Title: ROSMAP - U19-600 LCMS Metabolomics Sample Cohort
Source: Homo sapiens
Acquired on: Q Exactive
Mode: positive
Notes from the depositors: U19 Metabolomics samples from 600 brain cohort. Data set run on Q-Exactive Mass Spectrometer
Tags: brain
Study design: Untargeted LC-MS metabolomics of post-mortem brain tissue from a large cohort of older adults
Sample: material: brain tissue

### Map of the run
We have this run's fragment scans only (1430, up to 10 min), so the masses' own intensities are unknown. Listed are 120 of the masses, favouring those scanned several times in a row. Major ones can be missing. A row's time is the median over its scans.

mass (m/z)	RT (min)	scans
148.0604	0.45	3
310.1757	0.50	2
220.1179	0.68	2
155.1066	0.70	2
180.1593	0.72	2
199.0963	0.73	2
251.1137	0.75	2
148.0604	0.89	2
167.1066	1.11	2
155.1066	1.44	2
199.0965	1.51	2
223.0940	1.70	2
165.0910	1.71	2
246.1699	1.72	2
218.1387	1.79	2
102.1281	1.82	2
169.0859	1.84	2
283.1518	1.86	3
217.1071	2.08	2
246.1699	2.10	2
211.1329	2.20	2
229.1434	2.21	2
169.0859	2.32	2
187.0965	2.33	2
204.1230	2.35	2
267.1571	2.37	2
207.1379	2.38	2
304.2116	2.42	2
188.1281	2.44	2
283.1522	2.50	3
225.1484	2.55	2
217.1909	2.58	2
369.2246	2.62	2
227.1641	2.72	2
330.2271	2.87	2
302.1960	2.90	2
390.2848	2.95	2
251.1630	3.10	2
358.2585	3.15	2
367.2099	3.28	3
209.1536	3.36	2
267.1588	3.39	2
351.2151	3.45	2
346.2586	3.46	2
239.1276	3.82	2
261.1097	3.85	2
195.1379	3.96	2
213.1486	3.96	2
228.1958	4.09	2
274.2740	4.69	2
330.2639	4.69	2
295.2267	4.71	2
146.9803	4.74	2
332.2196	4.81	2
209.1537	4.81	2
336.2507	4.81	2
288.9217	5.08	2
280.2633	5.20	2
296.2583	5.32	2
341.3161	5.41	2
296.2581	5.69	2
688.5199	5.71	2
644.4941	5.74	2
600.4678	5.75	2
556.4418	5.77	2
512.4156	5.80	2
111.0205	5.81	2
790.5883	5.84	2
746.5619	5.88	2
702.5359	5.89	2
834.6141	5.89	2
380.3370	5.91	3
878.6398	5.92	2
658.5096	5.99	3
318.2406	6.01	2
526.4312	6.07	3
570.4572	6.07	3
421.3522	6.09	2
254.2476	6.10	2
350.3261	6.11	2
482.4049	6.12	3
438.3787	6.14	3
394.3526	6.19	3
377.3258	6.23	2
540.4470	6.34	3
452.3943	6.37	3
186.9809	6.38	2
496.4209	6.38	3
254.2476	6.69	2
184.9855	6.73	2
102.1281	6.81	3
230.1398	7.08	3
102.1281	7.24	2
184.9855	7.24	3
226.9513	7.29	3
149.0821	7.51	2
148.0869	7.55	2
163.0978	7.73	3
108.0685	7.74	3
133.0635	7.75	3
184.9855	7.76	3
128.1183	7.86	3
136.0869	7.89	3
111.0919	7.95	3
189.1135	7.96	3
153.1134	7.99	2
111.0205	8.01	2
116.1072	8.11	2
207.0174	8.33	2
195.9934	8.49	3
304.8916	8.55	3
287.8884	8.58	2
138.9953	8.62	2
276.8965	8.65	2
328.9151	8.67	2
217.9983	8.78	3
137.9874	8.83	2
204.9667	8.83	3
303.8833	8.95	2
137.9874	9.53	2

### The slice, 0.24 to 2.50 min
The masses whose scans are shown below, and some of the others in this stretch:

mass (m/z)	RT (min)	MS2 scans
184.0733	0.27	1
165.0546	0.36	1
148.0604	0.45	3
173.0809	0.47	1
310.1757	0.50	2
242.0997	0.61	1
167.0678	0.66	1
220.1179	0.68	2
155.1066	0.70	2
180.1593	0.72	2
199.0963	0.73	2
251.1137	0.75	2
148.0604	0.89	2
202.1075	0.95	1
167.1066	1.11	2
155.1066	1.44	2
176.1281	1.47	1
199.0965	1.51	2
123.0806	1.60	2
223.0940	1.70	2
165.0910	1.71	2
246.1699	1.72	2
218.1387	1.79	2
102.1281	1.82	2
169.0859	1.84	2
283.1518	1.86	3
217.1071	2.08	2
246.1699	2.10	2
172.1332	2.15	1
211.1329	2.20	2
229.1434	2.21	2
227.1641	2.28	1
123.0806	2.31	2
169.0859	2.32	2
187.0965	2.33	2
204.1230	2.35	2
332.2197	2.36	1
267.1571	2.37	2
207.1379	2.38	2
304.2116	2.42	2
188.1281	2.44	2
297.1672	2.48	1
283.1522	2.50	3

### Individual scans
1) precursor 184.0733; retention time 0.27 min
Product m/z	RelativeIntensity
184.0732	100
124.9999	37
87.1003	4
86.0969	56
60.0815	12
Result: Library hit: Phosphocholine; C5H15NO4P; [M]+; C[N+](C)(C)CCOP(=O)(O)O. Class: Organonitrogen compounds.
Peak assignments: m/z 60.0815 C3H10N+ protonated trimethylamine | m/z 86.0969 C5H12N+ loss of H3PO4 | m/z 124.9999 C2H6O4P+ loss of C3H9N | m/z 184.0732 C5H15NO4P+ precursor

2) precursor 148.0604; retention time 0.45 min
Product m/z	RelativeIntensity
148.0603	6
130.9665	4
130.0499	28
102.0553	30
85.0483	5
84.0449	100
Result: Neutral formula C5H9NO4 ([M+H]+); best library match glutamic acid, SMILES O=C(O)C(N)CCC(=O)O. Compound class: Carboxylic acids and derivatives.
Peak assignments: m/z 84.0449 C4H6NO+ loss of CH2O2 + H2O | m/z 102.0553 C4H8NO2+ loss of CH2O2 | m/z 130.0499 C5H8NO3+ loss of H2O | m/z 148.0603 C5H10NO4+ precursor

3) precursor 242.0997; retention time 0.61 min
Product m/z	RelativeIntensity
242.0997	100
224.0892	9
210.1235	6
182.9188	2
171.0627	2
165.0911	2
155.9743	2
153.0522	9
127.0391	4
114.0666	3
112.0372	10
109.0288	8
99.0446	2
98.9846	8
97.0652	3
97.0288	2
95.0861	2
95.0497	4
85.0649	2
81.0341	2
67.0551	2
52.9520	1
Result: [M+Na]+ of C9H17NO5: pantothenic acid, CC(C)(CO)C(O)C(=O)NCCC(=O)O. Class: Organooxygen compounds.
Structure candidates for C9H17NO5 [M+Na]+, most likely first: pantothenic acid, CC(C)(CO)C(O)C(=O)NCCC(=O)O (0.91) | not listed (0.09)
Peak assignments: m/z 67.0551 C5H7+ | m/z 81.0341 C5H5O+ | m/z 85.0649 C5H9O+ | m/z 95.0497 C6H7O+ | m/z 95.0861 C7H11+ | m/z 97.0288 C5H5O2+ | m/z 97.0652 C6H9O+ | m/z 99.0446 C5H7O2+ | m/z 109.0288 C6H5O2+ | m/z 112.0372 C3H7NNaO2+ | m/z 127.0391 C6H7O3+ | m/z 153.0522 C6H10NaO3+ loss of C3H7NO2 | m/z 171.0627 C6H12NaO4+ loss of C3H5NO | m/z 224.0892 C9H15NNaO4+ loss of H2O | m/z 242.0997 C9H17NNaO5+ precursor

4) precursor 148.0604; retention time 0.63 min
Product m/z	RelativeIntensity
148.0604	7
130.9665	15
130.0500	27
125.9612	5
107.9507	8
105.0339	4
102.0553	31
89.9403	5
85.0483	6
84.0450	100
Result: glutamic acid, C5H9NO4, [M+H]+, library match (level 2). SMILES NC(CCC(=O)O)C(=O)O. Belongs to Organic acids and derivatives > Carboxylic acids and derivatives.
Peak assignments: m/z 84.0450 C4H6NO+ loss of CH2O2 + H2O | m/z 102.0553 C4H8NO2+ loss of CH2O2 | m/z 130.0500 C5H8NO3+ loss of H2O | m/z 148.0604 C5H10NO4+ precursor

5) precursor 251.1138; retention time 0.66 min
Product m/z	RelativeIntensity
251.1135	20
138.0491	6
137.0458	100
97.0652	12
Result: Ion formula C11H15N4O3+; adduct and structure open.
Peak assignments: m/z 97.0652 C6H9O+ | m/z 137.0458 C5H5N4O+ | m/z 251.1135 C11H15N4O3+ precursor

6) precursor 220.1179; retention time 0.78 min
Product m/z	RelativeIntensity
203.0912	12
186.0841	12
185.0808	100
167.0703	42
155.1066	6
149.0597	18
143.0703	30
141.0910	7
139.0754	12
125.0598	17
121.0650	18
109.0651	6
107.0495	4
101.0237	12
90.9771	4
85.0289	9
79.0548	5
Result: Appears at about the same time as scan 3, and the two masses fit one molecule, C9H17NO5, as [M+Na]+ there and [M+H]+ here. That would make the ion C9H18NO5+.
Structure candidates for C9H14O5 [M+NH4]+, most likely first: 3-hydroxy-4-(6-oxooxan-2-yl)butanoic acid, O=C(O)CC(O)CC1CCCC(=O)O1 (0.04) | 4-oxononanedioic acid, O=C(O)CCCCC(=O)CCC(=O)O (0.04) | O=C(O)CCC1CCC(CC(=O)O)O1 (in silico) (0.03) | not listed (0.89)
Peak assignments: m/z 79.0548 C6H7+ | m/z 85.0289 C4H5O2+ | m/z 101.0237 C4H5O3+ | m/z 107.0495 C7H7O+ | m/z 109.0651 C7H9O+ | m/z 121.0650 C8H9O+ | m/z 125.0598 C7H9O2+ | m/z 139.0754 C8H11O2+ | m/z 141.0910 C8H13O2+ loss of CH5NO3 | m/z 143.0703 C7H11O3+ loss of C2H7NO2 | m/z 149.0597 C9H9O2+ | m/z 167.0703 C9H11O3+ loss of 2 H2O + NH3 | m/z 185.0808 C9H13O4+ loss of H2O + NH3 | m/z 203.0912 C9H15O5+ loss of NH3

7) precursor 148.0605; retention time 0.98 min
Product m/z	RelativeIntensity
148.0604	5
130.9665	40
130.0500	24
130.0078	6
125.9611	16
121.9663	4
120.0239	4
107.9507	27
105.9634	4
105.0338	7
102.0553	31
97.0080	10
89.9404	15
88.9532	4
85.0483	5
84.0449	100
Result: [M+H]+ of C5H9NO4: glutamic acid, NC(CCC(=O)O)C(=O)O. Class: Carboxylic acids and derivatives.
Structure candidates for C5H9NO4 [M+H]+, most likely first: glutamic acid, NC(CCC(=O)O)C(=O)O (0.94) | not listed (0.06)
Peak assignments: m/z 84.0449 C4H6NO+ loss of CH2O2 + H2O | m/z 102.0553 C4H8NO2+ loss of CH2O2 | m/z 130.0500 C5H8NO3+ loss of H2O | m/z 148.0604 C5H10NO4+ precursor

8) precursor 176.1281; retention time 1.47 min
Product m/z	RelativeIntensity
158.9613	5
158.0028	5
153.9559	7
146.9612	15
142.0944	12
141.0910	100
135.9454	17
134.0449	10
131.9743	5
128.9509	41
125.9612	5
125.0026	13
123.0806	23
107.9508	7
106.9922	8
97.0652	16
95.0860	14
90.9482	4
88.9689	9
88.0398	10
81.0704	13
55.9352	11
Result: Likely formula C8H14O3 ([M+NH4]+, ion C8H18NO3+).
Structure candidates for C8H14O3 [M+NH4]+, most likely first: 5-ethyl-5-[(1R)-1-hydroxyethyl]oxolan-2-one, CCC1(C(C)O)CCC(=O)O1 (0.05) | 4-ethyl-5-oxohexanoic acid, CCC(CCC(=O)O)C(C)=O (0.05) | 6-(1-hydroxyethyl)-5-methyloxan-2-one, CC(O)C1OC(=O)CCC1C (0.04) | not listed (0.86)
Peak assignments: m/z 81.0704 C6H9+ | m/z 95.0860 C7H11+ | m/z 97.0652 C6H9O+ | m/z 123.0806 C8H11O+ loss of 2 H2O + NH3 | m/z 141.0910 C8H13O2+ loss of H2O + NH3

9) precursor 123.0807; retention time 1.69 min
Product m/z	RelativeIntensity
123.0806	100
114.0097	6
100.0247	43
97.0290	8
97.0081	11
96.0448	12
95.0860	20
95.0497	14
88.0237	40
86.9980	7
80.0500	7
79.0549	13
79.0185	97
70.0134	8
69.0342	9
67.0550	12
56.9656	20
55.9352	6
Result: Likely formula C8H10O ([M+H]+, ion C8H11O+).
Peak assignments: m/z 67.0550 C5H7+ loss of C3H4O | m/z 69.0342 C4H5O+ loss of C4H6 | m/z 79.0185 C5H3O+ loss of C3H8 | m/z 79.0549 C6H7+ loss of C2H4O | m/z 95.0497 C6H7O+ loss of C2H4 | m/z 95.0860 C7H11+ loss of CO | m/z 123.0806 C8H11O+ precursor

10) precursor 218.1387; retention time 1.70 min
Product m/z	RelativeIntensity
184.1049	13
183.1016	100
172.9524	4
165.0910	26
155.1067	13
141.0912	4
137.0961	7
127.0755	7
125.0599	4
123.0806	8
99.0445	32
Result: Likely formula C10H16O4 ([M+NH4]+, ion C10H20NO4+).
Structure candidates for C10H16O4 [M+NH4]+, most likely first: 6,9-dioxo-decanoic acid, CC(=O)CCC(=O)CCCCC(=O)O (0.18) | not listed (0.82)
Peak assignments: m/z 99.0445 C5H7O2+ | m/z 123.0806 C8H11O+ | m/z 125.0599 C7H9O2+ | m/z 127.0755 C7H11O2+ loss of C3H9NO2 | m/z 137.0961 C9H13O+ | m/z 141.0912 C8H13O2+ loss of C2H7NO2 | m/z 155.1067 C9H15O2+ loss of CH5NO2 | m/z 165.0910 C10H13O2+ loss of 2 H2O + NH3 | m/z 183.1016 C10H15O3+ loss of H2O + NH3

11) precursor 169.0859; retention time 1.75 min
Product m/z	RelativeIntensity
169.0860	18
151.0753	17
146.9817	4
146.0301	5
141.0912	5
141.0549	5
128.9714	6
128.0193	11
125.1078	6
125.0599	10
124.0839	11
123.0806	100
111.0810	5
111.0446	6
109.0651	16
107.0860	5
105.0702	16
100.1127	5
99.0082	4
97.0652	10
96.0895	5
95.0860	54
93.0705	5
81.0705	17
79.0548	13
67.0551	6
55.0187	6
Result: Likely formula C9H12O3 ([M+H]+, ion C9H13O3+).
Peak assignments: m/z 55.0187 C3H3O+ | m/z 67.0551 C5H7+ | m/z 79.0548 C6H7+ loss of C3H6O3 | m/z 81.0705 C6H9+ loss of C3H4O3 | m/z 93.0705 C7H9+ loss of C2H4O3 | m/z 95.0860 C7H11+ loss of C2H2O3 | m/z 97.0652 C6H9O+ loss of C3H4O2 | m/z 99.0082 C4H3O3+ loss of C5H10 | m/z 105.0702 C8H9+ loss of CH2O2 + H2O | m/z 107.0860 C8H11+ loss of CH2O3 | m/z 109.0651 C7H9O+ loss of C2H4O2 | m/z 111.0446 C6H7O2+ loss of C3H6O | m/z 111.0810 C7H11O+ loss of C2H2O2 | m/z 123.0806 C8H11O+ loss of CH2O2 | m/z 125.0599 C7H9O2+ loss of C2H4O | m/z 141.0549 C7H9O3+ loss of C2H4 | m/z 141.0912 C8H13O2+ loss of CO | m/z 151.0753 C9H11O2+ loss of H2O | m/z 169.0860 C9H13O3+ precursor

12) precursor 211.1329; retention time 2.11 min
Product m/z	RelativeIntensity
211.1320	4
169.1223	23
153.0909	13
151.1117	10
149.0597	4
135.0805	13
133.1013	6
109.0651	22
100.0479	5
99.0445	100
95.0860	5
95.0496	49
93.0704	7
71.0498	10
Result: Ion formula C12H19O3+; adduct and structure open.
Peak assignments: m/z 71.0498 C4H7O+ | m/z 93.0704 C7H9+ | m/z 95.0496 C6H7O+ | m/z 95.0860 C7H11+ | m/z 99.0445 C5H7O2+ | m/z 109.0651 C7H9O+ | m/z 133.1013 C10H13+ loss of C2H6O3 | m/z 135.0805 C9H11O+ loss of C3H8O2 | m/z 149.0597 C9H9O2+ | m/z 151.1117 C10H15O+ loss of C2H4O2 | m/z 153.0909 C9H13O2+ loss of C3H6O | m/z 169.1223 C10H17O2+ loss of C2H2O | m/z 211.1320 C12H19O3+ precursor

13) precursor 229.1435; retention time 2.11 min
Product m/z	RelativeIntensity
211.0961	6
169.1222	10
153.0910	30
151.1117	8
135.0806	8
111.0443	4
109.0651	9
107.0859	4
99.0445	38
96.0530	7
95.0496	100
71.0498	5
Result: Likely formula C12H20O4 ([M+H]+, ion C12H21O4+).
Peak assignments: m/z 71.0498 C4H7O+ | m/z 95.0496 C6H7O+ | m/z 99.0445 C5H7O2+ | m/z 107.0859 C8H11+ | m/z 109.0651 C7H9O+ | m/z 111.0443 C6H7O2+ | m/z 135.0806 C9H11O+ | m/z 151.1117 C10H15O+ loss of C2H6O3 | m/z 153.0910 C9H13O2+ loss of C3H8O2 | m/z 169.1222 C10H17O2+ loss of C2H4O2

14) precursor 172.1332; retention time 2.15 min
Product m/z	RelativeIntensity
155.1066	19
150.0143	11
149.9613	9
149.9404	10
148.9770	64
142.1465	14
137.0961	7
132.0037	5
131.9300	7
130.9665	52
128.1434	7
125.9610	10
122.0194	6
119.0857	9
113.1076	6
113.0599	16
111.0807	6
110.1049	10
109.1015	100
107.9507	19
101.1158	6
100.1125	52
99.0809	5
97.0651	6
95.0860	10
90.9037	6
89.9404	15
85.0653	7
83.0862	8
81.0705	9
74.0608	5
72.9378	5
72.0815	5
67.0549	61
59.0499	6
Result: Ion formula C9H18NO2+; adduct and structure open.
Peak assignments: m/z 59.0499 C3H7O+ | m/z 67.0549 C5H7+ | m/z 81.0705 C6H9+ loss of C3H9NO2 | m/z 83.0862 C6H11+ loss of C3H7NO2 | m/z 85.0653 C5H9O+ loss of C4H9NO | m/z 95.0860 C7H11+ loss of C2H7NO2 | m/z 97.0651 C6H9O+ loss of C3H9NO | m/z 99.0809 C6H11O+ loss of C3H7NO | m/z 109.1015 C8H13+ loss of CH5NO2 | m/z 111.0807 C7H11O+ loss of C2H7NO | m/z 113.0599 C6H9O2+ loss of C3H9N | m/z 119.0857 C9H11+ loss of 2 H2O + NH3 | m/z 137.0961 C9H13O+ loss of H2O + NH3 | m/z 155.1066 C9H15O2+ loss of NH3

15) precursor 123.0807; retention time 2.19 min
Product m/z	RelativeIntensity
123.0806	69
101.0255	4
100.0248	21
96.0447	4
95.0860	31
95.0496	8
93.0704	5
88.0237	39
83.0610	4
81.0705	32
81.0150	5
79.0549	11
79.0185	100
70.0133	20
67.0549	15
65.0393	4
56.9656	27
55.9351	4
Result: Likely formula C8H10O ([M+H]+, ion C8H11O+).
Peak assignments: m/z 65.0393 C5H5+ loss of C3H6O | m/z 67.0549 C5H7+ loss of C3H4O | m/z 79.0185 C5H3O+ loss of C3H8 | m/z 79.0549 C6H7+ loss of C2H4O | m/z 81.0705 C6H9+ loss of C2H2O | m/z 93.0704 C7H9+ loss of CH2O | m/z 95.0496 C6H7O+ loss of C2H4 | m/z 95.0860 C7H11+ loss of CO | m/z 123.0806 C8H11O+ precursor

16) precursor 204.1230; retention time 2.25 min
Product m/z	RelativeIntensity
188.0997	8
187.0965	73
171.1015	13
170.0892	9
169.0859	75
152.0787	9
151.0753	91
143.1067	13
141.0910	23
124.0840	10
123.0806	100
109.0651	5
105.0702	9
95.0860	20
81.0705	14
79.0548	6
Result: Ion formula C9H18NO4+; adduct and structure open.
Peak assignments: m/z 79.0548 C6H7+ | m/z 81.0705 C6H9+ | m/z 95.0860 C7H11+ | m/z 105.0702 C8H9+ | m/z 109.0651 C7H9O+ | m/z 123.0806 C8H11O+ | m/z 141.0910 C8H13O2+ loss of CH5NO2 | m/z 143.1067 C8H15O2+ loss of CH3NO2 | m/z 151.0753 C9H11O2+ loss of 2 H2O + NH3 | m/z 169.0859 C9H13O3+ loss of H2O + NH3 | m/z 187.0965 C9H15O4+ loss of NH3

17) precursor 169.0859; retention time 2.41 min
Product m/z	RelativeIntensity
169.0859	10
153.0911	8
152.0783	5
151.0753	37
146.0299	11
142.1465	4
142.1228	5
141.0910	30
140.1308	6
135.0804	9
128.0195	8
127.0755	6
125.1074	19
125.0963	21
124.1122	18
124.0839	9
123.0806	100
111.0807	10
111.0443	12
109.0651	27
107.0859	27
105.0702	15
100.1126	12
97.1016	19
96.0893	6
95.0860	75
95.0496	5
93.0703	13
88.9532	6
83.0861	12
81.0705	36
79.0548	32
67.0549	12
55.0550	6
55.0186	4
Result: Ion formula C9H13O3+; adduct and structure open.
Peak assignments: m/z 55.0186 C3H3O+ | m/z 55.0550 C4H7+ | m/z 67.0549 C5H7+ | m/z 79.0548 C6H7+ loss of C3H6O3 | m/z 81.0705 C6H9+ loss of C3H4O3 | m/z 83.0861 C6H11+ loss of C3H2O3 | m/z 93.0703 C7H9+ loss of C2H4O3 | m/z 95.0496 C6H7O+ loss of C3H6O2 | m/z 95.0860 C7H11+ loss of C2H2O3 | m/z 97.1016 C7H13+ loss of C2O3 | m/z 105.0702 C8H9+ loss of CH2O2 + H2O | m/z 107.0859 C8H11+ loss of CH2O3 | m/z 109.0651 C7H9O+ loss of C2H4O2 | m/z 111.0443 C6H7O2+ loss of C3H6O | m/z 111.0807 C7H11O+ loss of C2H2O2 | m/z 123.0806 C8H11O+ loss of CH2O2 | m/z 125.0963 C8H13O+ loss of CO2 | m/z 127.0755 C7H11O2+ loss of C2H2O | m/z 141.0910 C8H13O2+ loss of CO | m/z 151.0753 C9H11O2+ loss of H2O | m/z 169.0859 C9H13O3+ precursor

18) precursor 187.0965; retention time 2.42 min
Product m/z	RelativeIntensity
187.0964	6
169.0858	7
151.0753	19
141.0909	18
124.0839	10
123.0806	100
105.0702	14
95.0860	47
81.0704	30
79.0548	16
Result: Ion formula C9H15O4+; adduct and structure open.
Peak assignments: m/z 79.0548 C6H7+ | m/z 81.0704 C6H9+ | m/z 95.0860 C7H11+ loss of C2H4O4 | m/z 105.0702 C8H9+ | m/z 123.0806 C8H11O+ loss of CH2O2 + H2O | m/z 141.0909 C8H13O2+ loss of CH2O2 | m/z 151.0753 C9H11O2+ loss of 2 H2O | m/z 169.0858 C9H13O3+ loss of H2O | m/z 187.0964 C9H15O4+ precursor

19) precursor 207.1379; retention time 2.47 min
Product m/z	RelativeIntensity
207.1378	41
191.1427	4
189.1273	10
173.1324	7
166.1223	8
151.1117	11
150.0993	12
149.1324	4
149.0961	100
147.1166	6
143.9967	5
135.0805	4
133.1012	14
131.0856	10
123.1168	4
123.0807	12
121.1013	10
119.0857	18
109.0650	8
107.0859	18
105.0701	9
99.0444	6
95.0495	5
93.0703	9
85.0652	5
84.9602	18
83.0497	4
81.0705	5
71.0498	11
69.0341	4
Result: Ion formula C13H19O2+; adduct and structure open.
Peak assignments: m/z 69.0341 C4H5O+ | m/z 71.0498 C4H7O+ | m/z 81.0705 C6H9+ | m/z 83.0497 C5H7O+ | m/z 85.0652 C5H9O+ | m/z 93.0703 C7H9+ | m/z 95.0495 C6H7O+ | m/z 99.0444 C5H7O2+ | m/z 105.0701 C8H9+ | m/z 107.0859 C8H11+ | m/z 109.0650 C7H9O+ loss of C6H10O | m/z 119.0857 C9H11+ loss of C4H8O2 | m/z 121.1013 C9H13+ loss of C4H6O2 | m/z 123.0807 C8H11O+ loss of C5H8O | m/z 123.1168 C9H15+ loss of C4H4O2 | m/z 131.0856 C10H11+ loss of C3H8O2 | m/z 133.1012 C10H13+ loss of C3H6O2 | m/z 135.0805 C9H11O+ loss of C4H8O | m/z 147.1166 C11H15+ loss of C2H4O2 | m/z 149.0961 C10H13O+ loss of C3H6O | m/z 149.1324 C11H17+ loss of C2H2O2 | m/z 151.1117 C10H15O+ loss of C3H4O | m/z 189.1273 C13H17O+ loss of H2O | m/z 207.1378 C13H19O2+ precursor

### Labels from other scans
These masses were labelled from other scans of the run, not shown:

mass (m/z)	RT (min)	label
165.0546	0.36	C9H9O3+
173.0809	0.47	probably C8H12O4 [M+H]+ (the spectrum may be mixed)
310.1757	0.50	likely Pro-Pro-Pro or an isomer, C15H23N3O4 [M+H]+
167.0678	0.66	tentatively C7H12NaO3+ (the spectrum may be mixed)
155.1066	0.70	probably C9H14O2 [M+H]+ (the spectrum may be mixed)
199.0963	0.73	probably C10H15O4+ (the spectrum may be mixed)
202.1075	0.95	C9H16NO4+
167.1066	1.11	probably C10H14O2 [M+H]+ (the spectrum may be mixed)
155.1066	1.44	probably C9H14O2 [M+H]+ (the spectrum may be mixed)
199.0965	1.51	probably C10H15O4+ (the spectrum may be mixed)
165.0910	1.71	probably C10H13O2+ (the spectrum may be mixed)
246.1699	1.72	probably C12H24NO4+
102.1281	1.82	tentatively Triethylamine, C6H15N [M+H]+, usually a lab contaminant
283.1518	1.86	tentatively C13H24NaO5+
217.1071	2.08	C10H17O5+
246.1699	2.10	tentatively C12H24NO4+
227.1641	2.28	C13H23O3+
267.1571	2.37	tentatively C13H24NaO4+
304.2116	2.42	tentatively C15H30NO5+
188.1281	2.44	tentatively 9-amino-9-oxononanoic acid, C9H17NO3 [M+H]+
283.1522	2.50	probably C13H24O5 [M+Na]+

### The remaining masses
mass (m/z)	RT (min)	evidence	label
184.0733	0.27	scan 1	putatively Phosphocholine, C5H15NO4P [M]+
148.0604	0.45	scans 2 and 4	putatively glutamic acid, C5H9NO4 [M+H]+
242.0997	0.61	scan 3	pantothenic acid, C9H17NO5 [M+Na]+
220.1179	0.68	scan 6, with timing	probably [M+H]+ of the molecule that gives 242.0997 (pantothenic acid)
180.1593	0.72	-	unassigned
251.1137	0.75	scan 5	C11H15N4O3+
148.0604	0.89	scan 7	glutamic acid, C5H9NO4 [M+H]+
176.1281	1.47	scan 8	probably C8H14O3 [M+NH4]+
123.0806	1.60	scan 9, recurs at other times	probably C8H10O [M+H]+ (perhaps background, or a peak's tail)
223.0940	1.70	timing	probably [M+Na]+ of the molecule that gives 218.1387 (C10H16O4)
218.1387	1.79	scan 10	probably C10H16O4 [M+NH4]+
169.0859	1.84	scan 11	probably C9H12O3 [M+H]+
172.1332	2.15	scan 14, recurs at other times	C9H18NO2+ (perhaps background, or a peak's tail)
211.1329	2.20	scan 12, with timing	probably [M+H-H2O]+ of the molecule that gives 229.1434 (C12H20O4)
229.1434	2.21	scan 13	probably C12H20O4 [M+H]+
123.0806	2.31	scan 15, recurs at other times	probably C8H10O [M+H]+ (perhaps background, or a peak's tail)
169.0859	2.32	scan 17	C9H13O3+
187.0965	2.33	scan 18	C9H15O4+
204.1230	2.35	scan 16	C9H18NO4+
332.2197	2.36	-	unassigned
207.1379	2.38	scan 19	C13H19O2+
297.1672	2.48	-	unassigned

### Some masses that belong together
- At 0.61 min, 2 masses probably come from one molecule, pantothenic acid (C9H17NO5): 242.0997 [M+Na]+ and 220.1179 [M+H]+.
- At 1.79 min, 2 masses probably come from one molecule, C10H16O4: 218.1387 [M+NH4]+ and 223.0940 [M+Na]+.
- At 2.21 min, 2 masses probably come from one molecule, C12H20O4: 229.1434 [M+H]+ and 211.1329 [M+H-H2O]+.